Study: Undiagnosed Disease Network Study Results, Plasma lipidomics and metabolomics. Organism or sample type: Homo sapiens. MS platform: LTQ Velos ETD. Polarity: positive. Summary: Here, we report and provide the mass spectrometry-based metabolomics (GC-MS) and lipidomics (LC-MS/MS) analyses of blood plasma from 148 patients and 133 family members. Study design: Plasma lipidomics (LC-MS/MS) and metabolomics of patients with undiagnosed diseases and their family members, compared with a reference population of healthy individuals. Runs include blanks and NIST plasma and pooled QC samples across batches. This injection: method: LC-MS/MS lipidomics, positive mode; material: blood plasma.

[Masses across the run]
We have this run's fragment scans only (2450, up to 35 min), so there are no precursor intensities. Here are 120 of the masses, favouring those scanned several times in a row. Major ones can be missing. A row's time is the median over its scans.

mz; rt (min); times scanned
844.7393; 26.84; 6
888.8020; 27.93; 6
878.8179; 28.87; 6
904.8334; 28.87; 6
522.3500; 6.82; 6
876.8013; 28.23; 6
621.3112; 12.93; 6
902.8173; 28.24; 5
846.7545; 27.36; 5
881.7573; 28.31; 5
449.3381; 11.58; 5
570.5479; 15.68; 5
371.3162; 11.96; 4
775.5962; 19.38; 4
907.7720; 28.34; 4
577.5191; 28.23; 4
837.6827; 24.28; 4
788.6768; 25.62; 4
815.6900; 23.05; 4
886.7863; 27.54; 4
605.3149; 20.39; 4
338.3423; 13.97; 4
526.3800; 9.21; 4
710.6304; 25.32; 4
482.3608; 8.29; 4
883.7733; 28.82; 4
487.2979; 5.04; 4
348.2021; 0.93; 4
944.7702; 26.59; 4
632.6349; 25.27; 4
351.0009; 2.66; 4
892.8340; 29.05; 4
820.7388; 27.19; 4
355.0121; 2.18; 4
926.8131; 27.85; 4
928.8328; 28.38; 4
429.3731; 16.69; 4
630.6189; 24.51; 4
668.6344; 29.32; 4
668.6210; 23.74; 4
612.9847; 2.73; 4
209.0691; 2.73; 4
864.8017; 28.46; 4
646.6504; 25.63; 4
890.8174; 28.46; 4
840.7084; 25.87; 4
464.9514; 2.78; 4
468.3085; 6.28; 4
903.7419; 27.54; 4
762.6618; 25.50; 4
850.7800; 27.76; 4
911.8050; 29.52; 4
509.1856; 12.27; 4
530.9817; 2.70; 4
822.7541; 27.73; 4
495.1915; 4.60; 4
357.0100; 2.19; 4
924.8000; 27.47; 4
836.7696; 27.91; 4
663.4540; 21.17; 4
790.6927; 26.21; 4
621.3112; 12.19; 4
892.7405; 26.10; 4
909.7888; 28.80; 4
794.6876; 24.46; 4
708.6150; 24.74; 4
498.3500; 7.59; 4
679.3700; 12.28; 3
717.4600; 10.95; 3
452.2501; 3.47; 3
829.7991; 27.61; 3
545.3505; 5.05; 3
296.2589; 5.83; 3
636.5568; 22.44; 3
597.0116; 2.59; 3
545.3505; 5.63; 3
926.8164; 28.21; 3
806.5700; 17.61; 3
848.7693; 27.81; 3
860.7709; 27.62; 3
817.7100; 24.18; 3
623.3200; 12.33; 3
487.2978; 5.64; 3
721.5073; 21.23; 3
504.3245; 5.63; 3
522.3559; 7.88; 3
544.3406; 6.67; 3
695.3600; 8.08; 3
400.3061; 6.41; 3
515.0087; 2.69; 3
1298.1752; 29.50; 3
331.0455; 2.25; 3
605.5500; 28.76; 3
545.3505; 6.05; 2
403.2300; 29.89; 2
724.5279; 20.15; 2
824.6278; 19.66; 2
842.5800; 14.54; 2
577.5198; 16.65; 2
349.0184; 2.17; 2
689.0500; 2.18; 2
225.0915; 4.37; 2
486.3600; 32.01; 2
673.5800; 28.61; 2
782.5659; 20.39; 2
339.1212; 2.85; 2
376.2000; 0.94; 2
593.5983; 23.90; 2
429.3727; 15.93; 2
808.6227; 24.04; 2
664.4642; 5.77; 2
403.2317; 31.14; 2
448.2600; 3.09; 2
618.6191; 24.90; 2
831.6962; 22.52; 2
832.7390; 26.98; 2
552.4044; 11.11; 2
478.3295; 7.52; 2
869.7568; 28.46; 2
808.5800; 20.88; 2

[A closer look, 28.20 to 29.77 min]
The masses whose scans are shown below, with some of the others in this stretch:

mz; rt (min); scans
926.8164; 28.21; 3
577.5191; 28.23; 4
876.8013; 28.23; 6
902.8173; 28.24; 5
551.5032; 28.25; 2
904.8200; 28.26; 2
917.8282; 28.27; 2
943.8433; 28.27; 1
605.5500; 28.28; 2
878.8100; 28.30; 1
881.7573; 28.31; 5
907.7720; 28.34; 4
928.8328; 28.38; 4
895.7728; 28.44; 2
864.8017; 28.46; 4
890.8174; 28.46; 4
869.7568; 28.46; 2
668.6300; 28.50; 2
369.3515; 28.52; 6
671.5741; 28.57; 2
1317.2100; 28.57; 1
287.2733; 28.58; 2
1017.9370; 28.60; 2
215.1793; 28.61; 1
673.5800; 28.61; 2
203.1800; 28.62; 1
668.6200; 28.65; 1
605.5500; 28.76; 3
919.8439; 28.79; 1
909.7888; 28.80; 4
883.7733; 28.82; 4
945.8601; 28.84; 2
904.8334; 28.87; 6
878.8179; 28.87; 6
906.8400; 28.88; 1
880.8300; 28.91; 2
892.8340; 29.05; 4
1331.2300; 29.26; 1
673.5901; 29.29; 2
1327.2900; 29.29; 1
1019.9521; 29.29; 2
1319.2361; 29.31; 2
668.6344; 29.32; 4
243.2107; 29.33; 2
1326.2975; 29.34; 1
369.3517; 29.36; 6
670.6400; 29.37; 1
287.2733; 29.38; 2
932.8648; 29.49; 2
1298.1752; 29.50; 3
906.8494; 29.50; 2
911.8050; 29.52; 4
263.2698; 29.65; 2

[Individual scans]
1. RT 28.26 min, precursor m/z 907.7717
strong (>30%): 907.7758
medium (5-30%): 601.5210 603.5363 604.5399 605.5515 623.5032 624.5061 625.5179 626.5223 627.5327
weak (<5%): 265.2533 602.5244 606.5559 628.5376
Ion C57H104NaO6+, likely [M+Na]+ of C57H104O6; structure open.

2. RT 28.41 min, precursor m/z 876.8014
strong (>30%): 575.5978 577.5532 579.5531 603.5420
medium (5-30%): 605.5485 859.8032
Composition C55H106NO6+; not identified further. This scan alone may not settle the call.

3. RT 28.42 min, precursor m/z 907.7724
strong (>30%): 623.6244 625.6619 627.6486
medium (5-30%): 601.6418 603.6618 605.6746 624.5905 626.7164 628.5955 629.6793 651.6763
Composition C57H104NaO6+; not identified further. This scan alone may not settle the call.

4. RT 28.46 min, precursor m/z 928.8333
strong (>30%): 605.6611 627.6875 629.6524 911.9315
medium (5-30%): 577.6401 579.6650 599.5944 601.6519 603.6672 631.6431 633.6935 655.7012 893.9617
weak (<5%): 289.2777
Best ion formula, uncertain: C59H110NO6+.

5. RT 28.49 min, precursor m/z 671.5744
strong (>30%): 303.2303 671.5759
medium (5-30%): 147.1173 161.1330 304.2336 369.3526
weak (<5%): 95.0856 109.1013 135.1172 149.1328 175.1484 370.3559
A weak lead: CE 18:2, C45H76O2, [M+Na]+.

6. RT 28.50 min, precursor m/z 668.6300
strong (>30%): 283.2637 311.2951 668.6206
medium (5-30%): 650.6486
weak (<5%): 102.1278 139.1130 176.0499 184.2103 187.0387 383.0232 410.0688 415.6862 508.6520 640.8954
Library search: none. Tentative formulas, best first: C40H82N3O4+ 0.11.

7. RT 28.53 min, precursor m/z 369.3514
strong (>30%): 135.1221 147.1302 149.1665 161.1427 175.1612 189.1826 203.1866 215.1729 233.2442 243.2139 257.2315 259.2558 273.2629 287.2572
Composition C27H45+; not identified further. This scan alone may not settle the call. Some main peaks are unassigned, so the spectrum may be mixed.

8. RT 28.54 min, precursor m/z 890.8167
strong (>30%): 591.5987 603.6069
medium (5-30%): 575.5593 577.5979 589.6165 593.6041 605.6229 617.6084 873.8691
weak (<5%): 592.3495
Composition C56H108NO6+; not identified further. This scan alone may not settle the call.

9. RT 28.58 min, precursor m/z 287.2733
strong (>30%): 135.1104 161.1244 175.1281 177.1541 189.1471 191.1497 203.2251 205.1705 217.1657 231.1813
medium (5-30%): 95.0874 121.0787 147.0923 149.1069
Composition C21H35+; not identified further. This scan alone may not settle the call. Some main peaks are unassigned, so the spectrum may be mixed.

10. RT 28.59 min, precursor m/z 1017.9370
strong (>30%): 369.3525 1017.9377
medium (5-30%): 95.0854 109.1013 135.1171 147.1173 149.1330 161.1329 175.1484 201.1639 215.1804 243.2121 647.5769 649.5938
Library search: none. No formula scored well. Small ions: 161.1329 C12H17+, 149.1330 C11H17+, 147.1173 C11H15+, 135.1171 C10H15+, 95.0854 C7H11+.

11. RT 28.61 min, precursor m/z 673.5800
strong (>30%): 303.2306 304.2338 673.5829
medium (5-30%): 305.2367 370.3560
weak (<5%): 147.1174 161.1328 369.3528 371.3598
A weak lead: CE 18:2, C45H76O2, [M+Na]+. What was isolated is the M+2 isotope of that ion.

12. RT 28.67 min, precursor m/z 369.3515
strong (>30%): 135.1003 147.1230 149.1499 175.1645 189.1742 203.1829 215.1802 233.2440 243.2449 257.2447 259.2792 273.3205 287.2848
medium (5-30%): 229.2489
Composition C27H45+; not identified further. This scan alone may not settle the call. Some main peaks are unassigned, so the spectrum may be mixed.

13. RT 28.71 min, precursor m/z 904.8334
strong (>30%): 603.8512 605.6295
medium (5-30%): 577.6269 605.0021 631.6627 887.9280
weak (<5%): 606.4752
Best ion formula, uncertain: C57H110NO6+.

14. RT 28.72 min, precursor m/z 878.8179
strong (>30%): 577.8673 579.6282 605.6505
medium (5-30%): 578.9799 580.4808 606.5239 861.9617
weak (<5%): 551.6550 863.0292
Best ion formula, uncertain: C55H108NO6+. This scan alone may not settle the call.

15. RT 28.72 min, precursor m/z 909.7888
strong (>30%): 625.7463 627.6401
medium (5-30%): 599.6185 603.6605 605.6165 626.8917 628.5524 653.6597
Ion C57H106NaO6+, likely [M+Na]+ of C57H106O6; structure open. This scan alone may not settle the call.

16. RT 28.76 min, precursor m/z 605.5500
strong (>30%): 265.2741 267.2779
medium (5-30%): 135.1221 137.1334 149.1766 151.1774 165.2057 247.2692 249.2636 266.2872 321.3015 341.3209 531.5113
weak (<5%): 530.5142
Composition C39H73O4+; not identified further. This scan alone may not settle the call.

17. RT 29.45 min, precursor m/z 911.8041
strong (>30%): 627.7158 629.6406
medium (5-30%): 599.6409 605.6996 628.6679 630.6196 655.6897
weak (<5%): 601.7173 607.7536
Composition C57H108NaO6+; not identified further. This scan alone may not settle the call.

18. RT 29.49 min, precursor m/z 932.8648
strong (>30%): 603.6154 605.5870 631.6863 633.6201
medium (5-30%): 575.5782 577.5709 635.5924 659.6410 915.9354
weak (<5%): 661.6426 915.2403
Ion C59H114NO6+, likely [M+NH4]+ of C59H110O6; structure open. Class: Glycerolipids. This scan alone may not settle the call.

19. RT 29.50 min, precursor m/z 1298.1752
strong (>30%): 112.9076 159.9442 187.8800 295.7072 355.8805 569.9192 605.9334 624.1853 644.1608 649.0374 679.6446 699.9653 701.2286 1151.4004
Composition C90H153O4+; not identified further. This ion alone may not settle the call.

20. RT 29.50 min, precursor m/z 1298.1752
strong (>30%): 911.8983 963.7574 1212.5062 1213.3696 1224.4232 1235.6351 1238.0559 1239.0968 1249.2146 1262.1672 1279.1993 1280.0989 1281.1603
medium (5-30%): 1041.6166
Composition C90H153O4+; not identified further. This ion alone may not settle the call.

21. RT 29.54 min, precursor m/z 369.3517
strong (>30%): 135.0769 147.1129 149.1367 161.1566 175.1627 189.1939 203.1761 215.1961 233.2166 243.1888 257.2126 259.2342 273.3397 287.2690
Best ion formula, uncertain: C27H45+. This scan alone may not settle the call. Some main peaks are unassigned, so the spectrum may be mixed.

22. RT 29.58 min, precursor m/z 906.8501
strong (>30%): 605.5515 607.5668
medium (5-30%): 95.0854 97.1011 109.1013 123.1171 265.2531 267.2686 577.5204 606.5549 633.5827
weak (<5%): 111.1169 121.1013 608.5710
triacylglycerol; TG 54:1; C57H108O6; [M+NH4]+.

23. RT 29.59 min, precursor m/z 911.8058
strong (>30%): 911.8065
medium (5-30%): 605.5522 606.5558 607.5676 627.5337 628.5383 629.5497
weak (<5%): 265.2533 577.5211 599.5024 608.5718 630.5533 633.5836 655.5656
Comes out with scan 22, and the two masses fit one molecule, C57H108O6, as [M+NH4]+ there and [M+Na]+ here. So this ion is probably C57H108NaO6+.

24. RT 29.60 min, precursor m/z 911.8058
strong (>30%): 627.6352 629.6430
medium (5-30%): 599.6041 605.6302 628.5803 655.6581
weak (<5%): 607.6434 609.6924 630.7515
Elutes with scan 22, and together they fit one molecule, C57H108O6, as [M+NH4]+ there and [M+Na]+ here. That would make the ion C57H108NaO6+.

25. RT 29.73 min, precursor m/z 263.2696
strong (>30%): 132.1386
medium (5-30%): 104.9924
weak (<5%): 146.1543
Best ion formula, uncertain: C14H35N2O2+.

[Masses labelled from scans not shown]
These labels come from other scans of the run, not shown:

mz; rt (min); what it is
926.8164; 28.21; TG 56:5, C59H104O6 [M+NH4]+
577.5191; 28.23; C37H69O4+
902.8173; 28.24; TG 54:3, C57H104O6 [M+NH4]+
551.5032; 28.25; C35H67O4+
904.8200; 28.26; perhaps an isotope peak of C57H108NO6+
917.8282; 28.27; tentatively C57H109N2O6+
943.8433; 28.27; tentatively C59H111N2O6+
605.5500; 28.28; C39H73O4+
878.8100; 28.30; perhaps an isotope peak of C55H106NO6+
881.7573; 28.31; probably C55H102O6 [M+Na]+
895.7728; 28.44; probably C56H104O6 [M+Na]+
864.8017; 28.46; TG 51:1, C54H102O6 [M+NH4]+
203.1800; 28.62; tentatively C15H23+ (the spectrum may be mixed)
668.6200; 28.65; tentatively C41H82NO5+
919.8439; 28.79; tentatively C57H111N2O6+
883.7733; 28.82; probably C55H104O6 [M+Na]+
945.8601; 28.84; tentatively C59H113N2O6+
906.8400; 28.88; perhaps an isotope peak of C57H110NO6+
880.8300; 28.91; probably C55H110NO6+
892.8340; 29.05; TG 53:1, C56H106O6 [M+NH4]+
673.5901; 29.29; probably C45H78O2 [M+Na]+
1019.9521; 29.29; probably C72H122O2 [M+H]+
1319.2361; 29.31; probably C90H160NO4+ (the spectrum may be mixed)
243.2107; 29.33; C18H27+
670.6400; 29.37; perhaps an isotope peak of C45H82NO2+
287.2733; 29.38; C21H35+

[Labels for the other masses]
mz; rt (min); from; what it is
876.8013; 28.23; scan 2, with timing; probably [M+NH4]+ of the molecule that gives 881.7573 (C55H102O6)
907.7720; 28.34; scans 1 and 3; probably C57H104O6 [M+Na]+
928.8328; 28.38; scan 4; tentatively C59H110NO6+
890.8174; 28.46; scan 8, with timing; probably [M+NH4]+ of the molecule that gives 895.7728 (C56H104O6)
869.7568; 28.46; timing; probably [M+Na]+ of the molecule that gives 864.8017 (TG 51:1)
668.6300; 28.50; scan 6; unknown
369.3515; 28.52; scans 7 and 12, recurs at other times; probably C27H45+ (the spectrum may be mixed) (perhaps background, or a peak's tail)
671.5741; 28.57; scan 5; tentatively CE 18:2, C45H76O2 [M+Na]+
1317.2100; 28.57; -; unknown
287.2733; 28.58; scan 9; probably C21H35+ (the spectrum may be mixed)
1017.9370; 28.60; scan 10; unknown
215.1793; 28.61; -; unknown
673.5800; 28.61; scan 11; perhaps an isotope peak of C45H76NaO2+
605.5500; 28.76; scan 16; probably C39H73O4+
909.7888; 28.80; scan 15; probably C57H106O6 [M+Na]+
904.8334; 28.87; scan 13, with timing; probably [M+NH4]+ of the molecule that gives 909.7888 (C57H106O6)
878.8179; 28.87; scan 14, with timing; probably [M+NH4]+ of the molecule that gives 883.7733 (C55H104O6)
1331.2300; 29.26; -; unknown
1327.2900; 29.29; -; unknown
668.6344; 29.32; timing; probably [M+NH4]+ of the molecule that gives 673.5901 (C45H78O2)
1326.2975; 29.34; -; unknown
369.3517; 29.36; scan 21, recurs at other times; tentatively C27H45+ (the spectrum may be mixed) (perhaps background, or a peak's tail)
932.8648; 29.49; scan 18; probably C59H110O6 [M+NH4]+
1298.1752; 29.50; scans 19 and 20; probably C90H153O4+
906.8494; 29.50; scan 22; TG 54:1, C57H108O6 [M+NH4]+
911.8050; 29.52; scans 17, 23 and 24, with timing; probably [M+Na]+ of the molecule that gives 906.8494 (TG 54:1)
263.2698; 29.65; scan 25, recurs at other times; tentatively C14H35N2O2+ (perhaps background, or a peak's tail)

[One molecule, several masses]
- At 28.31 min, 2 masses probably come from one molecule, C55H102O6: 881.7573 [M+Na]+ and 876.8013 [M+NH4]+.
- At 28.44 min, 2 masses probably come from one molecule, C56H104O6: 895.7728 [M+Na]+ and 890.8174 [M+NH4]+.
- At 28.46 min, 2 masses probably come from one molecule, TG 51:1 (C54H102O6): 864.8017 [M+NH4]+ and 869.7568 [M+Na]+.
- At 28.80 min, 2 masses probably come from one molecule, C57H106O6: 909.7888 [M+Na]+ and 904.8334 [M+NH4]+.
- At 28.82 min, 2 masses probably come from one molecule, C55H104O6: 883.7733 [M+Na]+ and 878.8179 [M+NH4]+.
- At 29.29 min, 2 masses probably come from one molecule, C45H78O2: 673.5901 [M+Na]+ and 668.6344 [M+NH4]+.
- At 29.50 min, 2 masses probably come from one molecule, TG 54:1 (C57H108O6): 906.8494 [M+NH4]+ and 911.8050 [M+Na]+.